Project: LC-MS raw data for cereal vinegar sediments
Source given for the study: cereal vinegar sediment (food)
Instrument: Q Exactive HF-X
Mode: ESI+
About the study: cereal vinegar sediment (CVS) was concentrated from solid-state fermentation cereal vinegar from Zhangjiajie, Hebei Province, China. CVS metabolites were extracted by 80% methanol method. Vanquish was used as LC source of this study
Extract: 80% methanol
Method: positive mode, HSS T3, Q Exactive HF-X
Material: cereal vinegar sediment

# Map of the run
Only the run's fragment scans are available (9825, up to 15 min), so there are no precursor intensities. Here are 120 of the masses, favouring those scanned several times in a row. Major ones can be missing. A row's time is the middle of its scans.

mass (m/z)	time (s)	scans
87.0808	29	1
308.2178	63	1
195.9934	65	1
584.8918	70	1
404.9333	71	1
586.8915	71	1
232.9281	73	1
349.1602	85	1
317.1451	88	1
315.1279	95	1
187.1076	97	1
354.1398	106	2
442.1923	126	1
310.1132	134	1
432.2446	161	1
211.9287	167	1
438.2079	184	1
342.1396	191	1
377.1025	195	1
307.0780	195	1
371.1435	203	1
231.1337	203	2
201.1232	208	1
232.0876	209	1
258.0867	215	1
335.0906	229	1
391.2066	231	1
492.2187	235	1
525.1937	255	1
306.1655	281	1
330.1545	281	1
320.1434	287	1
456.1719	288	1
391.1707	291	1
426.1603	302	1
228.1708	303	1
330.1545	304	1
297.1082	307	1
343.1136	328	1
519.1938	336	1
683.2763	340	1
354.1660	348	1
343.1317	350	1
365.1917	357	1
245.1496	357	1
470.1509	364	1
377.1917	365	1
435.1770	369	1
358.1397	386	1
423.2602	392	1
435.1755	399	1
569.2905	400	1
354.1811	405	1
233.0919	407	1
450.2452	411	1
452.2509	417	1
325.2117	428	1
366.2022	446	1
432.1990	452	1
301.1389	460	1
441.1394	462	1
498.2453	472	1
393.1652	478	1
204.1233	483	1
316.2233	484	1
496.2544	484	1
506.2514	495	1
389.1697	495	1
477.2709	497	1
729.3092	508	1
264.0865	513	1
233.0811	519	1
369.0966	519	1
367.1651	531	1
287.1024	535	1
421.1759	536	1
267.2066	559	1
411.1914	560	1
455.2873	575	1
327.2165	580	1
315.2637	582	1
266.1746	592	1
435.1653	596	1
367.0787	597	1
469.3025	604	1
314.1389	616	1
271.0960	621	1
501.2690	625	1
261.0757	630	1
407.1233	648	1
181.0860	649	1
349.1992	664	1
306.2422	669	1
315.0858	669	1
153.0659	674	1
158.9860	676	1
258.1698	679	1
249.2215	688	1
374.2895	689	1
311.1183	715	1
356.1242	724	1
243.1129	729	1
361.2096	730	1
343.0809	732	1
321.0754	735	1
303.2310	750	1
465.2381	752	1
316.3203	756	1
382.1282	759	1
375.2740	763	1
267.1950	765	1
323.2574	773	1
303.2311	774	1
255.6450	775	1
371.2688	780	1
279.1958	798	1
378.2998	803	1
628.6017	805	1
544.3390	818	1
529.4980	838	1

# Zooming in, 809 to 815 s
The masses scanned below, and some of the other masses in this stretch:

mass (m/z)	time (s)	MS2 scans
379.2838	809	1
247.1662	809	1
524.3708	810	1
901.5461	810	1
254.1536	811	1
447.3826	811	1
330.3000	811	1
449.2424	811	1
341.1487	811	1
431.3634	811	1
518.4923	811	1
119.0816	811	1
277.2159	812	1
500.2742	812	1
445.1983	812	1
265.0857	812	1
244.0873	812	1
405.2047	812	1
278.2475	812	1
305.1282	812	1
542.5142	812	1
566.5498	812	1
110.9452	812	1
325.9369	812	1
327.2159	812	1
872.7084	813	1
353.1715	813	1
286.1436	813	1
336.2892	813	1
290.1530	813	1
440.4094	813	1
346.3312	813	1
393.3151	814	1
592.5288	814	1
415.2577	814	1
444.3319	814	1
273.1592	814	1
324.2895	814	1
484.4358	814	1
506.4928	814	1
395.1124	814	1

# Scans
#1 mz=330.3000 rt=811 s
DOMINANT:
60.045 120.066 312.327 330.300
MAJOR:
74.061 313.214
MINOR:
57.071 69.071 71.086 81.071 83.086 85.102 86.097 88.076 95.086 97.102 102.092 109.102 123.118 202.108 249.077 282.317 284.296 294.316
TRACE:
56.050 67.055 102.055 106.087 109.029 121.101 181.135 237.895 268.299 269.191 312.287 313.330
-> Ion formula C19H40NO3+; adduct and structure open.
Peak formulas, by exact mass: 57.071 C4H9+ | 60.045 C2H6NO+ | 67.055 C5H7+ | 69.071 C5H9+ | 71.086 C5H11+ | 74.061 C3H8NO+ | 81.071 C6H9+ | 83.086 C6H11+ | 85.102 C6H13+ | 86.097 C5H12N+ | 88.076 C4H10NO+ | 95.086 C7H11+ | 97.102 C7H13+ | 102.055 C4H8NO2+ | 102.092 C5H12NO+ | 106.087 C4H12NO2+ | 109.102 C8H13+ | 120.066 C4H10NO3+ | 123.118 C9H15+ | 284.296 C18H38NO+ (CH2O2 lost) | 330.300 C19H40NO3+ precursor

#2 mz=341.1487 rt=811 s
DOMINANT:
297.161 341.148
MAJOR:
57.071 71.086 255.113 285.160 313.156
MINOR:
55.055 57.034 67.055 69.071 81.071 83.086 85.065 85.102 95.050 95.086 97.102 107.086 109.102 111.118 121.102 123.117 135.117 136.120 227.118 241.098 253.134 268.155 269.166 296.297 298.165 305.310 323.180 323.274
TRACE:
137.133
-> Neutral losses: CO to 313.156, CO2 to 297.161. Fragments with one fitting formula: 135.117 C10H15+, 123.117 C9H15+, 121.102 C9H13+, 111.118 C8H15+, 109.102 C8H13+, 107.086 C8H11+, 97.102 C7H13+, 95.086 C7H11+, 95.050 C6H7O+, 85.102 C6H13+, 85.065 C5H9O+, 83.086 C6H11+, 81.071 C6H9+, 71.086 C5H11+, 69.071 C5H9+, 67.055 C5H7+, 57.071 C4H9+, 57.034 C3H5O+, 55.055 C4H7+. Formula candidates: C19H21N2O4+, score 0.12.

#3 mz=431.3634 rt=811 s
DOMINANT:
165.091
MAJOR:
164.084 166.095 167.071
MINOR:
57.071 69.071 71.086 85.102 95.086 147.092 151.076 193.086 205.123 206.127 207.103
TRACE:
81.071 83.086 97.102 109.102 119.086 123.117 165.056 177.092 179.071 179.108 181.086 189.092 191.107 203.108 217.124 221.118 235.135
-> Tentative composition C30H48Na+. This ion alone may not settle the call. Much of the strong signal is not assigned to this ion.

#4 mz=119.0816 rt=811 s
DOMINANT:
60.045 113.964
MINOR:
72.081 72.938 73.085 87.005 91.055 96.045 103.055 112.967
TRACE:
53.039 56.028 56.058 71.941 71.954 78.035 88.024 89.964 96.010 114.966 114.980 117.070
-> Tentative composition C4H11N2O2+. This spectrum alone may not be enough to confirm it. Much of the strong signal is not assigned to this ion.

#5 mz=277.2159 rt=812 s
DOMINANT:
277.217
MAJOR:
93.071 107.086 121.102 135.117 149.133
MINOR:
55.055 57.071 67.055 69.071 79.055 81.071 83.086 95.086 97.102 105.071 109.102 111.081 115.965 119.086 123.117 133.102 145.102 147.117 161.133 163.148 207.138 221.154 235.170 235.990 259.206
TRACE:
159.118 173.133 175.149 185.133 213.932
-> Ion formula C18H29O2+; adduct and structure open.
Peak formulas, by exact mass: 55.055 C4H7+ | 57.071 C4H9+ | 67.055 C5H7+ | 69.071 C5H9+ | 79.055 C6H7+ | 81.071 C6H9+ | 83.086 C6H11+ | 93.071 C7H9+ | 95.086 C7H11+ | 97.102 C7H13+ | 105.071 C8H9+ | 107.086 C8H11+ | 109.102 C8H13+ | 111.081 C7H11O+ | 119.086 C9H11+ | 121.102 C9H13+ | 123.117 C9H15+ | 133.102 C10H13+ | 135.117 C10H15+ | 145.102 C11H13+ | 147.117 C11H15+ | 149.133 C11H17+ | 159.118 C12H15+ | 161.133 C12H17+ | 163.148 C12H19+ | 173.133 C13H17+ | 175.149 C13H19+ | 207.138 C13H19O2+ (C5H10 lost) | 221.154 C14H21O2+ (C4H8 lost) | 235.170 C15H23O2+ (C3H6 lost) | 259.206 C18H27O+ (H2O lost) | 277.217 C18H29O2+ precursor

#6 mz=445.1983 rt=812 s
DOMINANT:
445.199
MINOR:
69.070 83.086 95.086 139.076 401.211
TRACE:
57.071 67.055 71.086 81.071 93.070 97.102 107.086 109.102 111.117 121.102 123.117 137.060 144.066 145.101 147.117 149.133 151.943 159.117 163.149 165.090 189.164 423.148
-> Neutral losses: CO2 to 401.211. Fragments with one fitting formula: 163.149 C12H19+, 159.117 C12H15+, 149.133 C11H17+, 147.117 C11H15+, 145.101 C11H13+, 144.066 C6H10NO3+, 123.117 C9H15+, 121.102 C9H13+, 111.117 C8H15+, 109.102 C8H13+, 107.086 C8H11+, 97.102 C7H13+, 95.086 C7H11+, 93.070 C7H9+, 83.086 C6H11+, 81.071 C6H9+, 71.086 C5H11+, 69.070 C5H9+, 67.055 C5H7+, 57.071 C4H9+.

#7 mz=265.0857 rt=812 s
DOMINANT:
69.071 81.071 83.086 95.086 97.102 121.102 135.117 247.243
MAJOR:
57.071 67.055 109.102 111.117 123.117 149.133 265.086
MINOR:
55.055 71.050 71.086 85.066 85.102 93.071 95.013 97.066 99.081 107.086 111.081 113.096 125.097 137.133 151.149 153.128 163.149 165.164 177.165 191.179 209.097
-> Formula candidates: C17H13O3+, score 0.87; C9H17N2O5S+, score 0.13. Assuming C17H13O3+: assigned product ions: 209.097 C15H13O+, 95.013 C5H3O2+, 67.055 C5H7+.

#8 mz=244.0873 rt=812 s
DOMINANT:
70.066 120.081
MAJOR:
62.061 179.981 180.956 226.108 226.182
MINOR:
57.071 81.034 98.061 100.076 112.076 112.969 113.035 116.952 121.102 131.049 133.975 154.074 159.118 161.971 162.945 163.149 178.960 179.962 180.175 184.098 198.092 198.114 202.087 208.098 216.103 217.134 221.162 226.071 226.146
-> Fragments with one fitting formula: 120.081 C8H10N+, 113.035 C4H5N2O2+, 112.076 C6H10NO+, 100.076 C5H10NO+, 98.061 C5H8NO+, 81.034 C5H5O+, 70.066 C4H8N+, 62.061 C2H8NO+. Possible markers: 120.081 (phenylalanine immonium), 70.066 (proline immonium).

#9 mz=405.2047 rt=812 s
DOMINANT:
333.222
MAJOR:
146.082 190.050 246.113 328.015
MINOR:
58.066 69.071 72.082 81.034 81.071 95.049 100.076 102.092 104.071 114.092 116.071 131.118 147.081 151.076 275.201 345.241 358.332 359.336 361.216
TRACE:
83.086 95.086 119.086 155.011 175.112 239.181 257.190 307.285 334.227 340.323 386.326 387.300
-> Neutral losses: CO2 to 361.216. Fragments with one fitting formula: 146.082 C6H12NO3+, 131.118 C6H15N2O+, 116.071 C5H10NO2+, 114.092 C6H12NO+, 104.071 C4H10NO2+, 102.092 C5H12NO+, 100.076 C5H10NO+, 95.049 C6H7O+, 81.071 C6H9+, 81.034 C5H5O+, 72.082 C4H10N+, 69.071 C5H9+, 58.066 C3H8N+.

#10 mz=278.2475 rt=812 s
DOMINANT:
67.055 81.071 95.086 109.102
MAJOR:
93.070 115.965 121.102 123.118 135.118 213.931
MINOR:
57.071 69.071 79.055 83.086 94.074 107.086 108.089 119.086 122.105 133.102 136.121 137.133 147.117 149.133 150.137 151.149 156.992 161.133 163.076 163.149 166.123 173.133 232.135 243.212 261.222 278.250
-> Tentatively the lipid FA 18:3 amide (C18H31NO, [M+H]+).
Peak formulas, by exact mass: 57.071 C4H9+ | 67.055 C5H7+ | 69.071 C5H9+ | 79.055 C6H7+ | 81.071 C6H9+ | 83.086 C6H11+ | 93.070 C7H9+ | 95.086 C7H11+ | 107.086 C8H11+ | 109.102 C8H13+ | 119.086 C9H11+ | 121.102 C9H13+ | 123.118 C9H15+ | 133.102 C10H13+ | 135.118 C10H15+ | 137.133 C10H17+ | 147.117 C11H15+ | 149.133 C11H17+ | 151.149 C11H19+ | 161.133 C12H17+ | 163.149 C12H19+ | 166.123 C10H16NO+ | 243.212 C18H27+ (H2O + NH3 lost) | 261.222 C18H29O+ (NH3 lost) | 278.250 C18H32NO+ precursor

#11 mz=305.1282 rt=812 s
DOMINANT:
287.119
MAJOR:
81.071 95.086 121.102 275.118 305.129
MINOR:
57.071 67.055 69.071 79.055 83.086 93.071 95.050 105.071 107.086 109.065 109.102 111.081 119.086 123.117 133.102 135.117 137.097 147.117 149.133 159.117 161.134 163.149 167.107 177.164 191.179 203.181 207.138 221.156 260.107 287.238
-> Tentative composition C19H17N2O2+.
Peak formulas, by exact mass: 57.071 C4H9+ | 67.055 C5H7+ | 69.071 C5H9+ | 79.055 C6H7+ | 81.071 C6H9+ | 93.071 C7H9+ | 95.050 C6H7O+ | 95.086 C7H11+ | 105.071 C8H9+ | 107.086 C8H11+ | 109.065 C7H9O+ | 111.081 C7H11O+ | 119.086 C9H11+ | 260.107 C18H14NO+ (CH3NO lost) | 287.119 C19H15N2O+ (H2O lost) | 305.129 C19H17N2O2+ precursor

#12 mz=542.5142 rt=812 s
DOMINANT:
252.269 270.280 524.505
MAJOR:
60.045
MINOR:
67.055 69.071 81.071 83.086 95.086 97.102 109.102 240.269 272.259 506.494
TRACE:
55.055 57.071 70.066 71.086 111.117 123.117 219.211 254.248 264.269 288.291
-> Ion C33H68NO4+, likely [M+H]+ of C33H67NO4; structure open. Likely class: Sphingolipids.
Peak formulas, by exact mass: 57.071 C4H9+ | 60.045 C2H6NO+ | 67.055 C5H7+ | 69.071 C5H9+ | 81.071 C6H9+ | 83.086 C6H11+ | 95.086 C7H11+ | 97.102 C7H13+ | 109.102 C8H13+ | 123.117 C9H15+ | 252.269 C17H34N+ | 270.280 C17H36NO+ | 272.259 C16H34NO2+ | 506.494 C33H64NO2+ (2 H2O lost) | 524.505 C33H66NO3+ (H2O lost)

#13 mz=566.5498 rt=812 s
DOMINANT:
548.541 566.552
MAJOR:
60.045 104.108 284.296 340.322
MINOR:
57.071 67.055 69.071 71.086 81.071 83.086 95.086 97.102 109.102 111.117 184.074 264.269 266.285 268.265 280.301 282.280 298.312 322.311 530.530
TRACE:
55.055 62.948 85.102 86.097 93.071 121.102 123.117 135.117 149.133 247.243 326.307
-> Tentative composition C36H72NO3+.
Peak formulas, by exact mass: 55.055 C4H7+ | 57.071 C4H9+ | 60.045 C2H6NO+ | 67.055 C5H7+ | 69.071 C5H9+ | 71.086 C5H11+ | 81.071 C6H9+ | 83.086 C6H11+ | 85.102 C6H13+ | 86.097 C5H12N+ | 93.071 C7H9+ | 95.086 C7H11+ | 97.102 C7H13+ | 104.108 C5H14NO+ | 109.102 C8H13+ | 111.117 C8H15+ | 121.102 C9H13+ | 123.117 C9H15+ | 135.117 C10H15+ | 149.133 C11H17+ | 247.243 C18H31+ | 264.269 C18H34N+ | 266.285 C18H36N+ | 268.265 C17H34NO+ | 280.301 C19H38N+ | 282.280 C18H36NO+ | 284.296 C18H38NO+ | 298.312 C19H40NO+ | 322.311 C21H40NO+ | 326.307 C20H40NO2+ | 340.322 C21H42NO2+ | 530.530 C36H68NO+ (2 H2O lost) | 548.541 C36H70NO2+ (H2O lost) | 566.552 C36H72NO3+ precursor

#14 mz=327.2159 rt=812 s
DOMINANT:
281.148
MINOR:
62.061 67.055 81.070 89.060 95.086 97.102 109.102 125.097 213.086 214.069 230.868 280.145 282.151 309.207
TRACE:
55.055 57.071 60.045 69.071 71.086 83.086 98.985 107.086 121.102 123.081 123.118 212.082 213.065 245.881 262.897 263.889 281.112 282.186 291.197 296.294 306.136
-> Tentative composition C18H31O5+. This spectrum alone may not be enough to confirm it. Much of the strong signal is not assigned to this ion.

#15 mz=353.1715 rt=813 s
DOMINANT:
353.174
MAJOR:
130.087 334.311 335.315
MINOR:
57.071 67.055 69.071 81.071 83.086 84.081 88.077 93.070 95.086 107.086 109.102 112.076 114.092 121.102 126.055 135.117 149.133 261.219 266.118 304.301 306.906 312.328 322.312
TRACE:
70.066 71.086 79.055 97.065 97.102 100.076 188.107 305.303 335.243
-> Fragments with one fitting formula: 149.133 C11H17+, 135.117 C10H15+, 130.087 C6H12NO2+, 126.055 C6H8NO2+, 121.102 C9H13+, 114.092 C6H12NO+, 112.076 C6H10NO+, 109.102 C8H13+, 107.086 C8H11+, 100.076 C5H10NO+, 97.102 C7H13+, 97.065 C6H9O+, 95.086 C7H11+, 93.070 C7H9+, 84.081 C5H10N+, 83.086 C6H11+, 81.071 C6H9+, 79.055 C6H7+, 71.086 C5H11+, 70.066 C4H8N+, 69.071 C5H9+, 67.055 C5H7+, 57.071 C4H9+.

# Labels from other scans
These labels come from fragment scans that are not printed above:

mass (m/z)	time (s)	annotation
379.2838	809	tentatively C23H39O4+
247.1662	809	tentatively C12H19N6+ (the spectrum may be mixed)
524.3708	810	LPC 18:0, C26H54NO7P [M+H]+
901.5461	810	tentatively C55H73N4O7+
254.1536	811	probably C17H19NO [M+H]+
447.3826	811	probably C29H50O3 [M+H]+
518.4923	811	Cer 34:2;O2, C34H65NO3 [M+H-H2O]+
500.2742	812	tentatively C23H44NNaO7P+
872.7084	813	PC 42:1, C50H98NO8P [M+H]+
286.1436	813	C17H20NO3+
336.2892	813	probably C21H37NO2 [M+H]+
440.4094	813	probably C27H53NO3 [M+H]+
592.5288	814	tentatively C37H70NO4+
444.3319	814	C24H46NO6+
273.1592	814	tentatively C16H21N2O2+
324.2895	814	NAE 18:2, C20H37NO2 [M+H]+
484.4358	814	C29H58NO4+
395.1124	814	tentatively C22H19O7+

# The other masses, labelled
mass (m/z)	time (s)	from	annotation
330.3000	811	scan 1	C19H40NO3+
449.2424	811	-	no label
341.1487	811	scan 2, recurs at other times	no label (perhaps background, or a peak's tail)
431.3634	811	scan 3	tentatively C30H48Na+ (the spectrum may be mixed)
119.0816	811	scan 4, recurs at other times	tentatively C4H11N2O2+ (the spectrum may be mixed) (perhaps background, or a peak's tail)
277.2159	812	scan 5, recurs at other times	C18H29O2+ (perhaps background, or a peak's tail)
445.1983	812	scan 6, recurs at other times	no label (perhaps background, or a peak's tail)
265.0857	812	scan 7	no label
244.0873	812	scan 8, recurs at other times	no label (perhaps background, or a peak's tail)
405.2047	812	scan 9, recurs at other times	no label (perhaps background, or a peak's tail)
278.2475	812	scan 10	tentatively FA 18:3 amide, C18H31NO [M+H]+
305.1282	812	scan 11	tentatively C19H17N2O2+
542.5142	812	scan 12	probably C33H67NO4 [M+H]+
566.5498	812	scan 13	tentatively C36H72NO3+
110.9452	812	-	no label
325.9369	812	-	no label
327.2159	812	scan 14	tentatively C18H31O5+ (the spectrum may be mixed)
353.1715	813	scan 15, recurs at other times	no label (perhaps background, or a peak's tail)
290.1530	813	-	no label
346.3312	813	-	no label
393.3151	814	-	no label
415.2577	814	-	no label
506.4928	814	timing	probably [M+H-2H2O]+ of the molecule that gives 542.5142 (C33H67NO4)

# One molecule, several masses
- At 812 s, 2 masses probably come from one molecule, C33H67NO4: 542.5142 [M+H]+ and 506.4928 [M+H-2H2O]+.